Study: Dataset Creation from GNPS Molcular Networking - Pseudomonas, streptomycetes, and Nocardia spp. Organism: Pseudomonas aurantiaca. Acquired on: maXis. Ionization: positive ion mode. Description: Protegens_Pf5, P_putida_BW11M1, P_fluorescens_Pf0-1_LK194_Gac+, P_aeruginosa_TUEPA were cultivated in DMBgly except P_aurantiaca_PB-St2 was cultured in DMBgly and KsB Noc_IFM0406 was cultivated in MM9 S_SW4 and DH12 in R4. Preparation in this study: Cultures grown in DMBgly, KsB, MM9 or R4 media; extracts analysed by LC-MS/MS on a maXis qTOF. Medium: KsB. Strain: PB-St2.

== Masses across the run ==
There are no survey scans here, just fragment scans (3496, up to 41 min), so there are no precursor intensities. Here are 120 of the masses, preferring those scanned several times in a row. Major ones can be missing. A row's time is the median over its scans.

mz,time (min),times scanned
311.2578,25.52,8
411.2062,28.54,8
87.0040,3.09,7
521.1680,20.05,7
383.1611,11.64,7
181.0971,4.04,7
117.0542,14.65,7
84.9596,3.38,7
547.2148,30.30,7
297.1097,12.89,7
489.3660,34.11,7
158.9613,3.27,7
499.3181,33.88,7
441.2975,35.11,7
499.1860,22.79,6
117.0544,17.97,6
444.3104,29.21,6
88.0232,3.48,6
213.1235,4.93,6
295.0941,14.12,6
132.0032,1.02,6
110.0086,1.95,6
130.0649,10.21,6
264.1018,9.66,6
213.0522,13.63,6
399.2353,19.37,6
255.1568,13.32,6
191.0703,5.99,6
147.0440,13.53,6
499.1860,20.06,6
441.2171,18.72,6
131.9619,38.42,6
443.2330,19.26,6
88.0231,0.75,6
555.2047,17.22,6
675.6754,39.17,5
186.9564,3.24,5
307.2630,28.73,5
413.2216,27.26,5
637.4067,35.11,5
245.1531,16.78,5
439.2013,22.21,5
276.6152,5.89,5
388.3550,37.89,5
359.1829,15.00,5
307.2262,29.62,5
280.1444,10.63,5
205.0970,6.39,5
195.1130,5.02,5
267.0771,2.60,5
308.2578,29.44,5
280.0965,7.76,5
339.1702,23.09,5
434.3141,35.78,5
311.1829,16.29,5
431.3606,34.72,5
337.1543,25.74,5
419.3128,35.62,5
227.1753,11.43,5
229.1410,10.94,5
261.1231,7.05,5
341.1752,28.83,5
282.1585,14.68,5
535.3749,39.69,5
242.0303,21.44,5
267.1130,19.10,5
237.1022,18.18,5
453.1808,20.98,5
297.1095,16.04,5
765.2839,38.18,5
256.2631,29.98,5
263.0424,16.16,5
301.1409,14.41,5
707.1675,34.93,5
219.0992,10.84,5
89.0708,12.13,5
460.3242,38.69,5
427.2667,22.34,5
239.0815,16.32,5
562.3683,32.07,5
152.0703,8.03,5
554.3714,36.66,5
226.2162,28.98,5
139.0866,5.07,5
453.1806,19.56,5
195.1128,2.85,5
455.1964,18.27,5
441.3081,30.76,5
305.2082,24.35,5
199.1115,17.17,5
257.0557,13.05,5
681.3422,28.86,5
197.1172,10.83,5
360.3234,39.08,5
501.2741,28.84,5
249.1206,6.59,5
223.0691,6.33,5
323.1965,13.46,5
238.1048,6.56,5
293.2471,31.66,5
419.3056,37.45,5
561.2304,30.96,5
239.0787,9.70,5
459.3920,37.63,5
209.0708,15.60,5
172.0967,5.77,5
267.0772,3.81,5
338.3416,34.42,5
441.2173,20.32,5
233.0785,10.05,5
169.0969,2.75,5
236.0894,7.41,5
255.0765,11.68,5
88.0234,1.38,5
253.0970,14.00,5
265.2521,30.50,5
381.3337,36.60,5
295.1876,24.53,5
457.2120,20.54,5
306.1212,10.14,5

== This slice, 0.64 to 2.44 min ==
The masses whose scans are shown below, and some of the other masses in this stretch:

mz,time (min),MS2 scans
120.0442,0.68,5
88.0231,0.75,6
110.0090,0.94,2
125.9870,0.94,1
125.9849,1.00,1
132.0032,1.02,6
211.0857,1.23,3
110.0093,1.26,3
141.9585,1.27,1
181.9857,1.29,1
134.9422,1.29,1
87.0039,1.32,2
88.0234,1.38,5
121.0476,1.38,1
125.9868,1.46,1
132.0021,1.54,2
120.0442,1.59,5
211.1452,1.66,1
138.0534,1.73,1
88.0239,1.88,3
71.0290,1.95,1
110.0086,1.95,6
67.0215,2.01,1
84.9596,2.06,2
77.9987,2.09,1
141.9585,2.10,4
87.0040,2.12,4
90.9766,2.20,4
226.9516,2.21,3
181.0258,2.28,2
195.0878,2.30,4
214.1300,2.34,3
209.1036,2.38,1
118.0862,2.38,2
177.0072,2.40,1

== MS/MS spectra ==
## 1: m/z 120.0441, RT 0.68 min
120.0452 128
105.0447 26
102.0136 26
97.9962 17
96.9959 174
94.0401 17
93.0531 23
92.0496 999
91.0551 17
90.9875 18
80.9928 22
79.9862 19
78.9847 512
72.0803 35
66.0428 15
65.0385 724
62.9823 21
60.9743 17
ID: Ion formula C7H6NO+; adduct and structure open. Estimated probability 1.00.
Peak formulas, by exact mass: m/z 65.0385 C5H5+ (loss of C2HNO) | m/z 92.0496 C6H6N+ (loss of CO) | m/z 120.0452 precursor

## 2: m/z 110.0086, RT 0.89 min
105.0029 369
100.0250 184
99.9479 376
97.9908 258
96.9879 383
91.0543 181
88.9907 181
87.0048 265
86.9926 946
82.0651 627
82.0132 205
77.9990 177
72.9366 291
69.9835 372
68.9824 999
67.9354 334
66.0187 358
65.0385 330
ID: Precursor loses CO to 82.0132, CO2 to 66.0187.

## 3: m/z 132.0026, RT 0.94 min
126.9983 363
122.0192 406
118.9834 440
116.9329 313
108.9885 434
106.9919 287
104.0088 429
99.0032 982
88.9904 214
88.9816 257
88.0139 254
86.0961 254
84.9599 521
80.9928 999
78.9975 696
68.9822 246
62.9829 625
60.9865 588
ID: Reads as metal adduct ion. Estimated probability 0.74.

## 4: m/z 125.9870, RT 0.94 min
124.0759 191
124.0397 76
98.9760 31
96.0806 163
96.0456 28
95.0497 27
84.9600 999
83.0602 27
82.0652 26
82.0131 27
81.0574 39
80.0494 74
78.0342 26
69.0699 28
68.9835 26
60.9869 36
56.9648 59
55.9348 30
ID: Not annotated.

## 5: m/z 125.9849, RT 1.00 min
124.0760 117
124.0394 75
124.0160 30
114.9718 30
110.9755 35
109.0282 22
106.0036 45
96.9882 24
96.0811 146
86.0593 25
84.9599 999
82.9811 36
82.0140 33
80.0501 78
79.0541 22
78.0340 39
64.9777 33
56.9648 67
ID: No confident match or formula.

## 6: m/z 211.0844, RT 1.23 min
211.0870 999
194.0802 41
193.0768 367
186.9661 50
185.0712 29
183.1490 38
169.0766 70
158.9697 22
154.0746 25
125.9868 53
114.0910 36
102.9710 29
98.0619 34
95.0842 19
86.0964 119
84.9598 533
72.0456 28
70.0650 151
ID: Likely calcium adduct ion: CaC7H18NO2Na+. Estimated probability 0.53.

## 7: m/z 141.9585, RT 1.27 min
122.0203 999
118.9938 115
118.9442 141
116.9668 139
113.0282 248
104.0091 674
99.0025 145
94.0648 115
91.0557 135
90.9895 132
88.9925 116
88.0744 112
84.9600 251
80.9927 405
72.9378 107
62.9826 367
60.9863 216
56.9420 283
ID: No confident match or formula.

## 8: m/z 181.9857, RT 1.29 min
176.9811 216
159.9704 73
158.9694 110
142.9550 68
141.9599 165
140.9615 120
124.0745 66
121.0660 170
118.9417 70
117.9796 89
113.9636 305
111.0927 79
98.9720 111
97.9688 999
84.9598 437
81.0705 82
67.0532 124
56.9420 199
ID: Reads as inorganic or metal-containing ion. Estimated probability 0.65.

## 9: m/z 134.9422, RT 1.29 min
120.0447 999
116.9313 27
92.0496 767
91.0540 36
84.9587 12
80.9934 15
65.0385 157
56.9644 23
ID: Not annotated.

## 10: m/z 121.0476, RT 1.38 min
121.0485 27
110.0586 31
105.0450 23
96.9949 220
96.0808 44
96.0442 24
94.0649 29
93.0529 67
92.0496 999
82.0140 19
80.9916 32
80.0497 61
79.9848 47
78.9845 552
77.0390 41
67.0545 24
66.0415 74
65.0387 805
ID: Ion C7H6NO+, likely [M+H-H2O]+ of C7H7NO2; structure open. What was isolated is the M+1 isotope of that ion. Estimated probability 0.77.

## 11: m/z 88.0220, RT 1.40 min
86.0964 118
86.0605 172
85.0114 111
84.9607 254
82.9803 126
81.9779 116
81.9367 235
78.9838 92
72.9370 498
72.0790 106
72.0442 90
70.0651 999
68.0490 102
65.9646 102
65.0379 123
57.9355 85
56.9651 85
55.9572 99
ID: No annotation.

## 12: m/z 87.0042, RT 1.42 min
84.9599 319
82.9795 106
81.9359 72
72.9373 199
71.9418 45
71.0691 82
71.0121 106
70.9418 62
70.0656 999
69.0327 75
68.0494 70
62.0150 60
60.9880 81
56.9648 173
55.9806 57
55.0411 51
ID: Reads as inorganic or metal-containing ion. This scan alone may not settle the call. Estimated probability 0.78.

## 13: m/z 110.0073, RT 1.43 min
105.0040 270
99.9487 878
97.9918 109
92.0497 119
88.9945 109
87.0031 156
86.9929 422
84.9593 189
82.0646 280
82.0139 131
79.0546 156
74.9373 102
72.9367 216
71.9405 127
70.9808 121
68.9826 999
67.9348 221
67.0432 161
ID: Reads as inorganic or metal-containing ion. This scan alone may not settle the call. Estimated probability 0.78.

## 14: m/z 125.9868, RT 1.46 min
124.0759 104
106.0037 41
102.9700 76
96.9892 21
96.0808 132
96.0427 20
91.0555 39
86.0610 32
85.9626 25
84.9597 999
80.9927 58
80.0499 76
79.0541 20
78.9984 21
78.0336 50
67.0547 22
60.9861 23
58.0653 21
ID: No annotation.

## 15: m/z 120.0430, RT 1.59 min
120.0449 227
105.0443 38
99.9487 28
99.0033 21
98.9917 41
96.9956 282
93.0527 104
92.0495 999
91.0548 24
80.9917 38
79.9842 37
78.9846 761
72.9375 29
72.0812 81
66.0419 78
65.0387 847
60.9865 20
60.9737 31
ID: Precursor loses CO to 92.0495. By mass alone: 92.0495 C6H6N+, 65.0387 C5H5+.

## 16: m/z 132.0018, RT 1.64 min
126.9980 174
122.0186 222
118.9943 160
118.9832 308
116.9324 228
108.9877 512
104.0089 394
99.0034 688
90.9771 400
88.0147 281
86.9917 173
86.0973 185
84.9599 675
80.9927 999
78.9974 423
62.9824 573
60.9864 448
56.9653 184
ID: Reads as metal adduct ion. Estimated probability 0.74.

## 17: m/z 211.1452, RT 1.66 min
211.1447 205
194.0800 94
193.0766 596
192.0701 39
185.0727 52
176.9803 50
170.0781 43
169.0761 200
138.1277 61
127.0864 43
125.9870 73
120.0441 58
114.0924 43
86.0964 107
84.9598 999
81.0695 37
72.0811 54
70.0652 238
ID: By mass alone: 138.1277 C9H16N+, 86.0964 C5H12N+, 72.0811 C4H10N+, 70.0652 C4H8N+. Often a marker: 70.0652 (proline immonium); isomers are possible.

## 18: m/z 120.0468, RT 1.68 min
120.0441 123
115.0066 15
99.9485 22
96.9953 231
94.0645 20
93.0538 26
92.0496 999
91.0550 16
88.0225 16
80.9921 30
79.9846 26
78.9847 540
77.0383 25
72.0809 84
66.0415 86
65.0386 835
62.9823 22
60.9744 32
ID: Ion C7H6NO+, likely [M+H]+ of C7H5NO; structure open. Estimated probability 0.89.
Peak formulas, by exact mass: m/z 65.0386 C5H5+ (loss of C2HNO) | m/z 92.0496 C6H6N+ (loss of CO) | m/z 120.0441 precursor
Possible structures for C7H5NO [M+H]+ (probability): 2-Hydroxybenzonitrile, N#Cc1ccccc1O (0.21) | Anthranil, c1ccc2nocc2c1 (0.06) | 7-oxabicyclo[4.1.0]hepta-2,4-diene-2-carbonitrile, N#CC1=CC=CC2OC12 (0.06) | 7-azabicyclo[4.2.0]octa-1(6),2,4,7-tetraen-2-ol, Oc1cccc2c1C=N2 (0.03) | 7-oxabicyclo[4.1.0]hepta-2,4-diene-1-carbonitrile, N#CC12C=CC=CC1O2 (0.03) | something else (0.61)

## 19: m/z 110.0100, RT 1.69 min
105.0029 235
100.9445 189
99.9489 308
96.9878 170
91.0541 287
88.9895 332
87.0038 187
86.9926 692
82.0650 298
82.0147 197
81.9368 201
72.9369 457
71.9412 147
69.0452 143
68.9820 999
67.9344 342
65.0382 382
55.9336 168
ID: Precursor loses CO to 82.0147.

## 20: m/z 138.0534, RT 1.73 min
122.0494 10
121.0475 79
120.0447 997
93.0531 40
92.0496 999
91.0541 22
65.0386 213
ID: By mass alone: 92.0496 C6H6N+, 65.0386 C5H5+.

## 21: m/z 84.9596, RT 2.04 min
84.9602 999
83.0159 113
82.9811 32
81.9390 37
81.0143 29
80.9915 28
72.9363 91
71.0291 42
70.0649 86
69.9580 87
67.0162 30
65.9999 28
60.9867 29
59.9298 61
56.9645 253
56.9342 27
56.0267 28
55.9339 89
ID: Reads as inorganic or metal-containing ion. This scan alone may not settle the call. Estimated probability 0.78.

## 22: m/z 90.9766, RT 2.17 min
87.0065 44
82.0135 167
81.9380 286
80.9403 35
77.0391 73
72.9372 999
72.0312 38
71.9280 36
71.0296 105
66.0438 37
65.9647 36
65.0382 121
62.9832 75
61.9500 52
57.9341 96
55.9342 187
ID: Reads as salt cluster ion. Estimated probability 0.80.

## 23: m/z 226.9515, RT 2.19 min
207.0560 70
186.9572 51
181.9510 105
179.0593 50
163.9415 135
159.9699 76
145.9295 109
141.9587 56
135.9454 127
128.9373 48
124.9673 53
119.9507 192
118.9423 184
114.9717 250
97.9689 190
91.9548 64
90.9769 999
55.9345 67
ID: Reads as salt cluster ion. Estimated probability 0.65.

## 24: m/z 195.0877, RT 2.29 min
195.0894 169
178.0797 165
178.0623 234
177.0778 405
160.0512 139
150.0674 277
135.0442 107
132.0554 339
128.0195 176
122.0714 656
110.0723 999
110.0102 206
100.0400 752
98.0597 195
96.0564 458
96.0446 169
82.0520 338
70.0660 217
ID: Ion C8H11N4O2+, likely [M+H]+ of C8H10N4O2; structure open. Estimated probability 0.73.
Peak formulas, by exact mass: m/z 70.0660 C4H8N+ | m/z 96.0446 C5H6NO+ (loss of C3H5N3O) | m/z 96.0564 C4H6N3+ (loss of C4H5NO2) | m/z 98.0597 C5H8NO+ (loss of C3H3N3O) | m/z 100.0400 C4H6NO2+ (loss of C4H5N3) | m/z 110.0723 C5H8N3+ (loss of C3H3NO2) | m/z 122.0714 C6H8N3+ (loss of C2H3NO2) | m/z 132.0554 C7H6N3+ (loss of CH5NO2) | m/z 150.0674 C7H8N3O+ (loss of CH3NO) | m/z 160.0512 C8H6N3O+ (loss of H2O + NH3) | m/z 177.0778 C8H9N4O+ (loss of H2O) | m/z 178.0623 C8H8N3O2+ (loss of NH3) | m/z 195.0894 precursor

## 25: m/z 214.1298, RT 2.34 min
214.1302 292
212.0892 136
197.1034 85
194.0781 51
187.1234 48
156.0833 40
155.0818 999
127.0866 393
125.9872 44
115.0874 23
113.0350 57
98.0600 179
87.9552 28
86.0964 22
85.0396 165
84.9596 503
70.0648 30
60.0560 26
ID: Ion C8H16N5O2+, likely [M+H]+ of C8H15N5O2; structure open. Estimated probability 0.94.
Peak formulas, by exact mass: m/z 85.0396 C3H5N2O+ | m/z 98.0600 C5H8NO+ | m/z 113.0350 C4H5N2O2+ | m/z 127.0866 C6H11N2O+ (loss of C2H5N3O) | m/z 155.0818 C7H11N2O2+ (loss of CH5N3) | m/z 197.1034 C8H13N4O2+ (loss of NH3) | m/z 214.1302 precursor
Possible structures for C8H15N5O2 [M+H]+ (probability): 2-[3-[(2S)-3,6-dioxopiperazin-2-yl]propyl]guanidine, NC(N)=NCCCC1NC(=O)CNC1=O (0.46) | something else (0.54)

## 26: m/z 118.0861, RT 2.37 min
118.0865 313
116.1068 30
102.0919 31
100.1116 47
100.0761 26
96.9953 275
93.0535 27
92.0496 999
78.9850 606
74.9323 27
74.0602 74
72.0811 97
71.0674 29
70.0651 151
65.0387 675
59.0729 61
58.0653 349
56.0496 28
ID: Ion formula C5H12NO2+; adduct and structure open. Some main peaks are unassigned, so the spectrum may be mixed.

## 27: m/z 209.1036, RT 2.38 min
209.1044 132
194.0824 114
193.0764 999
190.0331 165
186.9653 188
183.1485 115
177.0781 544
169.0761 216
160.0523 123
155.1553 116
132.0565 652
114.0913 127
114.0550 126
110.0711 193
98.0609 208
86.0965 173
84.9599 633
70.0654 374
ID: Precursor loses CH4O to 177.0781. By mass alone: 114.0913 C6H12NO+, 114.0550 C5H8NO2+, 110.0711 C5H8N3+, 98.0609 C5H8NO+, 86.0965 C5H12N+, 70.0654 C4H8N+. Often a marker: 110.0711 (histidine immonium), 86.0965 (leucine or isoleucine immonium), 70.0654 (proline immonium); isomers are possible.

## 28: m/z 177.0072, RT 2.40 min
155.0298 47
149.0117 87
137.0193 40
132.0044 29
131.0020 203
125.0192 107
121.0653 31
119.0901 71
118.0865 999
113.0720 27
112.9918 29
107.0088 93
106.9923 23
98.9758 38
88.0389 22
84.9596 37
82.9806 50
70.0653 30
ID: Precursor loses CH2O2 to 131.0020.

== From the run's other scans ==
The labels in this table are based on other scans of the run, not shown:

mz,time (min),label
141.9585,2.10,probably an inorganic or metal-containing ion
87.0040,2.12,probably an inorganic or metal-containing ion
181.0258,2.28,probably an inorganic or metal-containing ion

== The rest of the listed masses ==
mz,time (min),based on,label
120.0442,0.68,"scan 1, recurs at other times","C7H6NO+ (perhaps background, or a peak's tail)"
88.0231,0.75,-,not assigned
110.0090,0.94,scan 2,not assigned
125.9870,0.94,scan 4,not assigned
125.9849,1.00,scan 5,not assigned
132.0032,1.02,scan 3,probably a metal adduct ion
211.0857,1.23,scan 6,probably a calcium adduct ion
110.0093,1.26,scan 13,probably an inorganic or metal-containing ion
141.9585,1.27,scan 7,not assigned
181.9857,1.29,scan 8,probably an inorganic or metal-containing ion
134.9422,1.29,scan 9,not assigned
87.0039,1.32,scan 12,probably an inorganic or metal-containing ion
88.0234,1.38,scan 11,not assigned
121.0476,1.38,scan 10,perhaps an isotope peak of C7H6NO+
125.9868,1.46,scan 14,not assigned
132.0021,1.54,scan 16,probably a metal adduct ion
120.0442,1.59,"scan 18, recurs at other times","probably C7H5NO [M+H]+ (perhaps background, or a peak's tail)"
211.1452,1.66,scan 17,not assigned
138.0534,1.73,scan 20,not assigned
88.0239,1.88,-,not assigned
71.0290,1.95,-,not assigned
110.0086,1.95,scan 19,not assigned
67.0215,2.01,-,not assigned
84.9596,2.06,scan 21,probably an inorganic or metal-containing ion
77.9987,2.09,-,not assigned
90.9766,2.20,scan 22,probably a salt cluster ion
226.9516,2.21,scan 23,probably a salt cluster ion
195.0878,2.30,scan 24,probably C8H10N4O2 [M+H]+
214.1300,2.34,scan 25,probably C8H15N5O2 [M+H]+
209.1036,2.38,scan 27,not assigned
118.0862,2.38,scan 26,probably C5H12NO2+ (the spectrum may be mixed)
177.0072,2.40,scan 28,not assigned